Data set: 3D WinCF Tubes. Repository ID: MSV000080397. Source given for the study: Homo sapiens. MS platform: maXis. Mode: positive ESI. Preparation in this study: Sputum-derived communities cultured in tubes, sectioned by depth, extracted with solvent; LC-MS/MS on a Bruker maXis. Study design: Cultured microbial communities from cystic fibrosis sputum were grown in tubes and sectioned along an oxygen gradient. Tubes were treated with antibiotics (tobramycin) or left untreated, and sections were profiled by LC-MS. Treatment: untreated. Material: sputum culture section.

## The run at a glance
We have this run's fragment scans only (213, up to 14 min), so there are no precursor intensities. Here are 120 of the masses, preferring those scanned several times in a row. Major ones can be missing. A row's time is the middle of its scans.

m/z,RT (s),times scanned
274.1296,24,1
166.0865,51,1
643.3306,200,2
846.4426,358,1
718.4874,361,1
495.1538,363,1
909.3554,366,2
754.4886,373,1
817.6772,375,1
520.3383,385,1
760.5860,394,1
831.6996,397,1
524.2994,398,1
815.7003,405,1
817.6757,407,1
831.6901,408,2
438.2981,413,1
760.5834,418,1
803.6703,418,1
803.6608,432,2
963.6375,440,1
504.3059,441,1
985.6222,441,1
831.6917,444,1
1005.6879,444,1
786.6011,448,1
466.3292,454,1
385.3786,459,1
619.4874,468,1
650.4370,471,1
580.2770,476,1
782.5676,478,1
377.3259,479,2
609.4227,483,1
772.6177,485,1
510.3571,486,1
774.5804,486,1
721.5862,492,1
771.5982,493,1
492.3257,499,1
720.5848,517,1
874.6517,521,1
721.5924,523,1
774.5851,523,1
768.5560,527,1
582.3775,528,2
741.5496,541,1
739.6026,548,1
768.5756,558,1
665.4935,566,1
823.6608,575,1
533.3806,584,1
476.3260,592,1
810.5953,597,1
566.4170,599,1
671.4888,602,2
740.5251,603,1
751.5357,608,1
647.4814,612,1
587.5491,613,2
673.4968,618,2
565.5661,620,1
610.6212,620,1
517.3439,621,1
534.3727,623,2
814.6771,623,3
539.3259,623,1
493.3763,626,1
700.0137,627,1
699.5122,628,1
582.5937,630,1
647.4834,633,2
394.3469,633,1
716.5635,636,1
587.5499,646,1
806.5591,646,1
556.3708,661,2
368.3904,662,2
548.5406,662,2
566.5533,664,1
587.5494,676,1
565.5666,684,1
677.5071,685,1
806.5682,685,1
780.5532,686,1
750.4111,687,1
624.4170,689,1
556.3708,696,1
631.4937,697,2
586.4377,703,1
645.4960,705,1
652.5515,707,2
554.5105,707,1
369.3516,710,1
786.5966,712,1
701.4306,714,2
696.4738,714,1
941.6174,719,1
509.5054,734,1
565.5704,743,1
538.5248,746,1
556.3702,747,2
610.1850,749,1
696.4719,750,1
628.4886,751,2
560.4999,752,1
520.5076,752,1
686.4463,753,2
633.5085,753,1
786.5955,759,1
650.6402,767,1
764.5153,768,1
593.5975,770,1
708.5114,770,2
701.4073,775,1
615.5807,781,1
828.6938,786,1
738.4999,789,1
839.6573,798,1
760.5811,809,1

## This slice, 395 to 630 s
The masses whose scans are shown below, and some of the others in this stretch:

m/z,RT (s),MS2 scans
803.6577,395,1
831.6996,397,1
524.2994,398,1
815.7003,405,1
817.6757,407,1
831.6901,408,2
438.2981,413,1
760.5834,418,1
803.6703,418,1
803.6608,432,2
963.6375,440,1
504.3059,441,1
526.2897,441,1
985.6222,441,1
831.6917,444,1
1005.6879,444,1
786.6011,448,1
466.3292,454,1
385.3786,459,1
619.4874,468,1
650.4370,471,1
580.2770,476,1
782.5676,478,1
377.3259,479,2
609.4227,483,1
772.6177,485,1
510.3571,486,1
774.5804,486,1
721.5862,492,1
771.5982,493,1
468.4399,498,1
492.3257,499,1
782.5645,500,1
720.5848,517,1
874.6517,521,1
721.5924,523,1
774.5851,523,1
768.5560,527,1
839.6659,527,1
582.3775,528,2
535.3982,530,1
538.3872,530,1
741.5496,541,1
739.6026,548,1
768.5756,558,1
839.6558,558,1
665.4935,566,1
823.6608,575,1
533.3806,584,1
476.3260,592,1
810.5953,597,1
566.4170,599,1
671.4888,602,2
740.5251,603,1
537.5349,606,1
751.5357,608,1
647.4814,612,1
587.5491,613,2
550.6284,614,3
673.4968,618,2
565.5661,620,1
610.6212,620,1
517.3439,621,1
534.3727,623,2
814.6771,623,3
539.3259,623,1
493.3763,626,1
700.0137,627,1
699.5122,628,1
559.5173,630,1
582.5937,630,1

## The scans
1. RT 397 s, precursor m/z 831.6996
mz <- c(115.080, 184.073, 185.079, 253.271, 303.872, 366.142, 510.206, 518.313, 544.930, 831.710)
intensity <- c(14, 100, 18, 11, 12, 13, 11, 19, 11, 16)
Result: Best ion formula, uncertain: C47H96N2O7P+. A better scan would help confirm this.

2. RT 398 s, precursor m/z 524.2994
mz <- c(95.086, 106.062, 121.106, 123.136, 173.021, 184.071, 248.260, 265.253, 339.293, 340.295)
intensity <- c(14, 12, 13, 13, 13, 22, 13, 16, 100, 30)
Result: Best ion formula, uncertain: C24H47NO9P+.

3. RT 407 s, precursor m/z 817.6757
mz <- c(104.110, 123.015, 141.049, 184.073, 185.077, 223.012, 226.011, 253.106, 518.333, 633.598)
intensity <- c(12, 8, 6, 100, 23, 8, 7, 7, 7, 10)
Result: Likely the lipid PC O-38:2 (C46H90NO7P, [M+NH4]+). (p = 0.75)

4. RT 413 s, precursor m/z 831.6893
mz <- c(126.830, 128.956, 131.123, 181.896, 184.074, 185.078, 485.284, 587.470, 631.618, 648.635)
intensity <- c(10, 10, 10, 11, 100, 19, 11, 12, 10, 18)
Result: Best ion formula, uncertain: C47H96N2O7P+. A better scan would help confirm this. (p = 0.74)

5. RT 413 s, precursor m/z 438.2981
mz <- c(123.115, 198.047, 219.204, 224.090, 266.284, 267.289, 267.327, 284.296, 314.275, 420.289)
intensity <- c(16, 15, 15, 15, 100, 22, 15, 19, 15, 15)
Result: Best ion formula, uncertain: C21H45NO6P+.

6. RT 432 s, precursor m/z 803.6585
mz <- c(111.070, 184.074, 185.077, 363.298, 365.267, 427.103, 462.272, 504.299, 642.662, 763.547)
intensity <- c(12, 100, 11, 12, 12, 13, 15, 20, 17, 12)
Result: Best ion formula, uncertain: C45H92N2O7P+.

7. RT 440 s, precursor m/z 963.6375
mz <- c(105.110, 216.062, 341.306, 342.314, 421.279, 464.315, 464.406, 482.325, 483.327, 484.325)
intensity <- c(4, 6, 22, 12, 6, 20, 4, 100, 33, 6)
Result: Best ion formula, uncertain: C46H97N2O14P2+. (p = 0.80). Class: Glycerophospholipids.
Peaks:
- 216.062: C5H15NO6P+
- 342.314: C24H40N+
- 464.406: C29H54NO3+

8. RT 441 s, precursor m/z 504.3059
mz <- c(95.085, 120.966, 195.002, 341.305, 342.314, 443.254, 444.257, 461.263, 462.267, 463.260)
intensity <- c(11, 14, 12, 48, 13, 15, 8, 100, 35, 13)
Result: C23H48NO7P, [M+Na]+: LPE 18:0 or an isomer (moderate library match).
Peaks:
- 95.085: C7H11+
- 195.002: C3H9NaO6P+
- 341.305: C21H41O3+
- 443.254: C21H41NaO6P+ (loss of C2H7NO)
- 461.263: C21H43NaO7P+ (loss of C2H5N)

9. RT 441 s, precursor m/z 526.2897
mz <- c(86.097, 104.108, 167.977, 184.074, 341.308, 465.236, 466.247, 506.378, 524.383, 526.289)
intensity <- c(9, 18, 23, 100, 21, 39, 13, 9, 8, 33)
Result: Elutes with scan 8, and the two masses fit one molecule, C23H48NO7P, as [M+Na]+ there and [M+2Na-H]+ here. From this scan alone: Fragments with one fitting formula: 104.108 C5H14NO+, 86.097 C5H12N+. Commonly read as 104.108 (choline), though other structures fit.

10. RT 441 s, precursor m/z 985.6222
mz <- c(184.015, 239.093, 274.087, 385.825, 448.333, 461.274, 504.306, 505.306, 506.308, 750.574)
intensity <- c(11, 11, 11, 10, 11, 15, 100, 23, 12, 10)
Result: Comes out with scan 8, and together they fit one molecule, C23H48NO7P, as [M+Na]+ there and [2M+Na]+ here. The ion is then C46H96N2NaO14P2+.

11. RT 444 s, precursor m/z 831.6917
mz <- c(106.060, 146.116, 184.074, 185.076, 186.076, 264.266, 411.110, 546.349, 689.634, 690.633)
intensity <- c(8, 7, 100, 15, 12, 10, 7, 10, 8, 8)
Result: Best ion formula, uncertain: C47H96N2O7P+. (p = 0.74).
Peaks:
- 146.116: C7H16NO2+
- 264.266: C18H34N+

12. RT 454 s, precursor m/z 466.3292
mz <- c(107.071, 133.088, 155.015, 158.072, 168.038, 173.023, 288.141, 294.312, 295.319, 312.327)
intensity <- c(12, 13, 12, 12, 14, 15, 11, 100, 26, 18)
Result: A weak lead: LPE O-18:1, C23H48NO6P, [M+H]+. (p = 0.54).
Peaks:
- 294.312: C20H40N+
- 312.327: C20H42NO+

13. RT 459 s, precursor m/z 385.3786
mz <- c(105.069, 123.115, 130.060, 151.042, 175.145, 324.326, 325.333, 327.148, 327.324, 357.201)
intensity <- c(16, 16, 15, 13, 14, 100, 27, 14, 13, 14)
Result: Best ion formula, uncertain: C23H49N2O2+.

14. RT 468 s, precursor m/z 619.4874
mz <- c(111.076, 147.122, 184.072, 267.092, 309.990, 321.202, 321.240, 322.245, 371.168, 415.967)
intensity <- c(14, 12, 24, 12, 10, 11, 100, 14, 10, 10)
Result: Best ion formula, uncertain: C36H68NaO6+. A better scan would help confirm this. (p = 0.76)

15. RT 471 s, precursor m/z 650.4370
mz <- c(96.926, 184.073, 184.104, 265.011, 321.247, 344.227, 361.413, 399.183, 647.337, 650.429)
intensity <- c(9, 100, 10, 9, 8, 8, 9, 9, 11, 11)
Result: Likely the lipid PC 25:1;O (C33H64NO9P, [M+H]+). (p = 0.75)

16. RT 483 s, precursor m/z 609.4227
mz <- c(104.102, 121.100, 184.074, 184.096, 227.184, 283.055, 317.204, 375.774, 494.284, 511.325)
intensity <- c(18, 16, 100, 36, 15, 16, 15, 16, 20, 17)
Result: A weak lead: PC 22:1, C30H58NO8P, [M+NH4]+. (p = 0.58).
Peaks:
- 121.100: C9H13+
- 184.096: C9H14NO3+
- 494.284: C23H45NO8P+

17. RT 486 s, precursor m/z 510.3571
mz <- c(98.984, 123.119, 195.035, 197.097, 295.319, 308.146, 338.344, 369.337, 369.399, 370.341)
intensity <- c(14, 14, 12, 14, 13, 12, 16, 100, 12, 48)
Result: Composition C25H53NO7P+; not identified further. A better scan would help confirm this. (p = 0.93).
Peaks:
- 98.984: H4O4P+
- 338.344: C22H44NO+
- 369.337: C23H45O3+

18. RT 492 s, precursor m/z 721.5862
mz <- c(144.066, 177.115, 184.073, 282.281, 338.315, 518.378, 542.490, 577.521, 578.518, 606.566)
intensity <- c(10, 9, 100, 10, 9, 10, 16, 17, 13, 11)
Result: Best ion formula, uncertain: C39H82N2O7P+. (p = 0.65).
Peaks:
- 144.066: C6H10NO3+
- 282.281: C18H36NO+
- 542.490: C36H64NO2+

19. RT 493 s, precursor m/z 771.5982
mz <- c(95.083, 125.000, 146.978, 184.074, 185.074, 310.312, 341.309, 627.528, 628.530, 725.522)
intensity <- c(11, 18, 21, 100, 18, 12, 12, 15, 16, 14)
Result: A weak lead: SM 38:3;O3, C43H83N2O7P, [M+H]+. (p = 0.58).
Peaks:
- 125.000: C2H6O4P+
- 628.530: C40H70NO4+

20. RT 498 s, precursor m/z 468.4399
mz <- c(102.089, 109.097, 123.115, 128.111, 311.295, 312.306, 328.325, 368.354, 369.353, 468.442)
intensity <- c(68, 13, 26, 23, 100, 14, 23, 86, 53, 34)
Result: Best ion formula, uncertain: C29H58NO3+. (p = 0.83).
Peaks:
- 123.115: C9H15+
- 311.295: C20H39O2+
- 368.354: C23H46NO2+
- 369.353: C27H45+
- 468.442: precursor

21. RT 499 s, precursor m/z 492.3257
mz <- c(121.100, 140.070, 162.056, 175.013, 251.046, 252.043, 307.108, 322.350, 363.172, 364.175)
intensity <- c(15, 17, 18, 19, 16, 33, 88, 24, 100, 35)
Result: Best ion formula, uncertain: C28H47NO4P+. This ion alone may not settle the call.

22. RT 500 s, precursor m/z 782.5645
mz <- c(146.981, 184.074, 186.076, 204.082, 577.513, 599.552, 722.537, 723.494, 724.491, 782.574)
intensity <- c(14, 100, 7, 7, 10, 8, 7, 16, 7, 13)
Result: Best ion formula, uncertain: C42H82NNaO8P+. (p = 0.73).
Peaks:
- 146.981: C2H5NaO4P+
- 204.082: C6H15NNaO5+
- 599.552: C37H76O3P+
- 723.494: C39H73NaO8P+ (loss of C3H9N)
- 724.491: C38H72NNaO8P+ (loss of C4H10)

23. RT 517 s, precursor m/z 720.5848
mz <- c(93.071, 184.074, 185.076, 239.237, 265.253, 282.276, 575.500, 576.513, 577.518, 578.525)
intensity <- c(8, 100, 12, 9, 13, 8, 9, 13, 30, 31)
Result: Likely the lipid PC O-32:0 (C40H82NO7P, [M+H]+). (p = 0.75).
Peaks:
- 93.071: C7H9+
- 239.237: C16H31O+
- 265.253: C18H33O+
- 282.276: C18H36NO+
- 575.500: C37H67O4+
- 576.513: C33H71NO4P+
- 577.518: C37H69O4+
- 578.525: C33H73NO4P+

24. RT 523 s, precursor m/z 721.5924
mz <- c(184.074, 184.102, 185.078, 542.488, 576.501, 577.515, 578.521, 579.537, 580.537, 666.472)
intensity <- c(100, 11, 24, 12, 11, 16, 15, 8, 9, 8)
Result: Best ion formula, uncertain: C40H83NO7P+. The selected precursor is its M+1 isotope peak. (p = 0.62)

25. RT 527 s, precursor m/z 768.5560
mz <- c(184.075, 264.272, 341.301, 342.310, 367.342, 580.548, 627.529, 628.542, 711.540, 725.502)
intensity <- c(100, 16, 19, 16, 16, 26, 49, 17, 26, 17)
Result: Best ion formula, uncertain: C43H79NO8P+. (p = 0.75). Class: Glycerophospholipids.
Peaks:
- 341.301: C21H41O3+
- 580.548: C40H70NO+
- 627.529: C41H71O4+
- 628.542: C37H75NO4P+

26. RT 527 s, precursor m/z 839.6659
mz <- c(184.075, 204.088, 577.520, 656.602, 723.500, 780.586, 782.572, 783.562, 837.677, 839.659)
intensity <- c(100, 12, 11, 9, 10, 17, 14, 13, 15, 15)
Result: Best ion formula, uncertain: C48H92N2O7P+. (p = 0.58).
Peaks:
- 780.586: C45H83NO7P+ (loss of C3H9N)
- 839.659: precursor

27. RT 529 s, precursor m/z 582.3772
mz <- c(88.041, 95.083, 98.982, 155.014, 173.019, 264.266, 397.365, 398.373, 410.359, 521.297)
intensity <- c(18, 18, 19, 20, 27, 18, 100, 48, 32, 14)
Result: A weak lead: LPS 22:0, C28H56NO9P, [M+H]+. (p = 0.52).
Peaks:
- 173.019: C3H10O6P+
- 264.266: C18H34N+
- 397.365: C25H49O3+
- 410.359: C25H48NO3+

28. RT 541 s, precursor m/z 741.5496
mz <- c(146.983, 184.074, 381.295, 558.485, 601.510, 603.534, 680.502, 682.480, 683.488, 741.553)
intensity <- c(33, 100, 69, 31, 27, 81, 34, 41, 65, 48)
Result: Best ion formula, uncertain: C39H79N2NaO7P+. A better scan would help confirm this. (p = 0.70).
Peaks:
- 146.983: C4H4O4P+
- 680.502: C37H72NNaO6P+ (loss of C2H7NO)
- 682.480: C36H70NNaO7P+ (loss of C3H9N)
- 741.553: precursor

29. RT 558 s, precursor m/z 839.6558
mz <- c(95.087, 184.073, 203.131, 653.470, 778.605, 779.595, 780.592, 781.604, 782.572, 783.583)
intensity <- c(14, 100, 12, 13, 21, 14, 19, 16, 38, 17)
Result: Best ion formula, uncertain: C48H92N2O7P+. A better scan would help confirm this. (p = 0.79).
Peaks:
- 778.605: C46H85NO6P+ (loss of C2H7NO)
- 779.595: C46H84O7P+ (loss of C2H8N2)
- 780.592: C45H83NO7P+ (loss of C3H9N)
- 781.604: C46H86O7P+ (loss of C2H6N2)

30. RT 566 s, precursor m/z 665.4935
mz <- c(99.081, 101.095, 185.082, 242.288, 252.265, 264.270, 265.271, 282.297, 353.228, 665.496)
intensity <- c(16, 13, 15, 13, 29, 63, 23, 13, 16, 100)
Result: A weak lead: PE 30:0, C35H70NO8P, [M+H]+. The selected precursor is its M+1 isotope peak. (p = 0.63)

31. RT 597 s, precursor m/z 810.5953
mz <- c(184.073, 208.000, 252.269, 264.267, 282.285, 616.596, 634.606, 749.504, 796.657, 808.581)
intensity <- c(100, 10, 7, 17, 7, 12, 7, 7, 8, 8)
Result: C46H85NO8P+; most likely C46H84NO8P as [M+H]+. No structure assigned. (p = 0.75). Class: Glycerophospholipids.
Peaks:
- 252.269: C17H34N+
- 264.267: C18H34N+

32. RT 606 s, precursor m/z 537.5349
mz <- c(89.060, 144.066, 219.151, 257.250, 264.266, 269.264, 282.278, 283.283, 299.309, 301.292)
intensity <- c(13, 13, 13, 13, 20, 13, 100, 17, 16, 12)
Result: C34H69N2O2+; most likely C34H68N2O2 as [M+H]+. No structure assigned.

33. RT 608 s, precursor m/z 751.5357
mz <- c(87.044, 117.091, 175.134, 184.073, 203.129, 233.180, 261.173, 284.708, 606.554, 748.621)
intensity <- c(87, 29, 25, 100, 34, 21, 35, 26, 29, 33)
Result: A weak lead: SM 37:6;O3, C42H75N2O7P, [M+H]+. A better scan would help confirm this. (p = 0.64).
Peaks:
- 87.044: C4H7O2+
- 117.091: C6H13O2+
- 175.134: C9H19O3+

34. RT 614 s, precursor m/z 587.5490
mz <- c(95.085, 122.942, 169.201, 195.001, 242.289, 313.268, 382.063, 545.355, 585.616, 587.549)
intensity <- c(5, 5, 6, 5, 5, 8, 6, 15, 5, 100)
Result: Composition C36H72N2NaO2+; not identified further. This ion alone may not settle the call.

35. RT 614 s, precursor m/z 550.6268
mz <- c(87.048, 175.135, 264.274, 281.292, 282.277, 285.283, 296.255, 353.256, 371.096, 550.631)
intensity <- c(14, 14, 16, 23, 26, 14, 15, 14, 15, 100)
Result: Best ion formula, uncertain: C38H80N+. A better scan would help confirm this. Some main peaks are unassigned, so the spectrum may be mixed.

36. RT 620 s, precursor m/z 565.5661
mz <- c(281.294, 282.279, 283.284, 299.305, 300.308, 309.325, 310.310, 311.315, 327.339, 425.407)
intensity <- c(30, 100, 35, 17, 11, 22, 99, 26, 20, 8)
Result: Likely N-[2-(hexadecanoylamino)ethyl]octadecanamide, CCCCCCCCCCCCCCCCCC(=O)NCCNC(=O)CCCCCCCCCCCCCCC or a close isomer (C36H72N2O2, [M+H]+). (p = 0.71).
Peaks:
- 281.294: C18H37N2+
- 282.279: C18H36NO+
- 299.305: C18H39N2O+
- 309.325: C20H41N2+
- 310.310: C20H40NO+
- 425.407: C26H53N2O2+

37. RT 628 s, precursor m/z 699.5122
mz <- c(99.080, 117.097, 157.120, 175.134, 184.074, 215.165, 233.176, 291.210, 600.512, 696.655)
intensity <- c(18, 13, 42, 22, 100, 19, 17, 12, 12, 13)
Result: No confident match or formula.

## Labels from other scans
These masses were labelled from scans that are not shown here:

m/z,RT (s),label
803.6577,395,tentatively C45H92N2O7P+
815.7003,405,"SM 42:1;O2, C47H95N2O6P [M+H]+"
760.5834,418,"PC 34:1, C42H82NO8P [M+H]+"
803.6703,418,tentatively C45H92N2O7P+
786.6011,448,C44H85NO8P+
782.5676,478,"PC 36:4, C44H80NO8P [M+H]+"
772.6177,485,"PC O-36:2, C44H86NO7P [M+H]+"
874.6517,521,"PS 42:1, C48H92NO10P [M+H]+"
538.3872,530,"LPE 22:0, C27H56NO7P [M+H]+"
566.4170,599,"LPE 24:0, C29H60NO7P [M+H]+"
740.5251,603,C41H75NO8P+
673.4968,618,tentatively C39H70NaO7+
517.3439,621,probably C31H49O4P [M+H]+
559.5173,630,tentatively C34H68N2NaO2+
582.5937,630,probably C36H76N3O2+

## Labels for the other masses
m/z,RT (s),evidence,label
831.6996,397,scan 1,tentatively C47H96N2O7P+
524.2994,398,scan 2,tentatively C24H47NO9P+
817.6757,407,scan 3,"likely PC O-38:2, C46H90NO7P [M+NH4]+"
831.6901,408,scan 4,tentatively C47H96N2O7P+
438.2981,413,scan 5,tentatively C21H45NO6P+
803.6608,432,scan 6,tentatively C45H92N2O7P+
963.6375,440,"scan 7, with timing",probably [2M+H]+ of the molecule that gives 504.3059 (tentatively LPE 18:0 or an isomer)
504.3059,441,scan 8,"tentatively LPE 18:0 or an isomer, C23H48NO7P [M+Na]+"
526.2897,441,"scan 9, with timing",probably [M+2Na-H]+ of the molecule that gives 504.3059 (tentatively LPE 18:0 or an isomer)
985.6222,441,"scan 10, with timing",probably [2M+Na]+ of the molecule that gives 504.3059 (tentatively LPE 18:0 or an isomer)
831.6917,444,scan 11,tentatively C47H96N2O7P+
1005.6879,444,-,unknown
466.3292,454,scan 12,"tentatively LPE O-18:1, C23H48NO6P [M+H]+"
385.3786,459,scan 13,tentatively C23H49N2O2+
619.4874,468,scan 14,tentatively C36H68NaO6+
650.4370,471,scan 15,"likely PC 25:1;O, C33H64NO9P [M+H]+"
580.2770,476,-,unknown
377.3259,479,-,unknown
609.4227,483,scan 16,"tentatively PC 22:1, C30H58NO8P [M+NH4]+"
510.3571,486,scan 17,probably C25H53NO7P+
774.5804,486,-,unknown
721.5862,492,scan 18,tentatively C39H82N2O7P+
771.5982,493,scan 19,"tentatively SM 38:3;O3, C43H83N2O7P [M+H]+"
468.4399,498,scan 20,tentatively C29H58NO3+
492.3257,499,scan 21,tentatively C28H47NO4P+
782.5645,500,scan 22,tentatively C42H82NNaO8P+
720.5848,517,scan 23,"likely PC O-32:0, C40H82NO7P [M+H]+"
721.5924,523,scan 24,perhaps an isotope peak of C40H83NO7P+
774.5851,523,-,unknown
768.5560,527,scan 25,tentatively C43H79NO8P+
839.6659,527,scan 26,tentatively C48H92N2O7P+
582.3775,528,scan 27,"tentatively LPS 22:0, C28H56NO9P [M+H]+"
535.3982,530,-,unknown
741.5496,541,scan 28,tentatively C39H79N2NaO7P+
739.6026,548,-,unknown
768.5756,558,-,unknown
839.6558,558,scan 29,tentatively C48H92N2O7P+
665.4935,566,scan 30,perhaps an isotope peak of C35H71NO8P+
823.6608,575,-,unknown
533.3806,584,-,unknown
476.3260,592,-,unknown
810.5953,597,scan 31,probably C46H84NO8P [M+H]+
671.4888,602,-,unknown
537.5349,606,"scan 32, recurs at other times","probably C34H68N2O2 [M+H]+ (perhaps background, or a peak's tail)"
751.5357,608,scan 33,"tentatively SM 37:6;O3, C42H75N2O7P [M+H]+"
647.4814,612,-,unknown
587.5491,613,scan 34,probably C36H72N2NaO2+
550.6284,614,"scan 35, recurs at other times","tentatively C38H80N+ (the spectrum may be mixed) (perhaps background, or a peak's tail)"
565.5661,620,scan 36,"likely N-[2-(hexadecanoylamino)ethyl]octadecanamide or an isomer, C36H72N2O2 [M+H]+, usually a lab contaminant"
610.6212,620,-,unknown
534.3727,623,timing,probably [M+NH4]+ of the molecule that gives 517.3439 (C31H49O4P)
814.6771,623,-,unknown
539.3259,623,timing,probably [M+Na]+ of the molecule that gives 517.3439 (C31H49O4P)
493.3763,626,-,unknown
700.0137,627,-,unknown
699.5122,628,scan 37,unknown

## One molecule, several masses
- At 441 s, 4 masses probably come from one molecule, tentatively LPE 18:0 or an isomer (C23H48NO7P): 504.3059 [M+Na]+, 526.2897 [M+2Na-H]+, 963.6375 [2M+H]+ and 985.6222 [2M+Na]+.
- At 621 s, 3 masses probably come from one molecule, C31H49O4P: 517.3439 [M+H]+, 539.3259 [M+Na]+ and 534.3727 [M+NH4]+.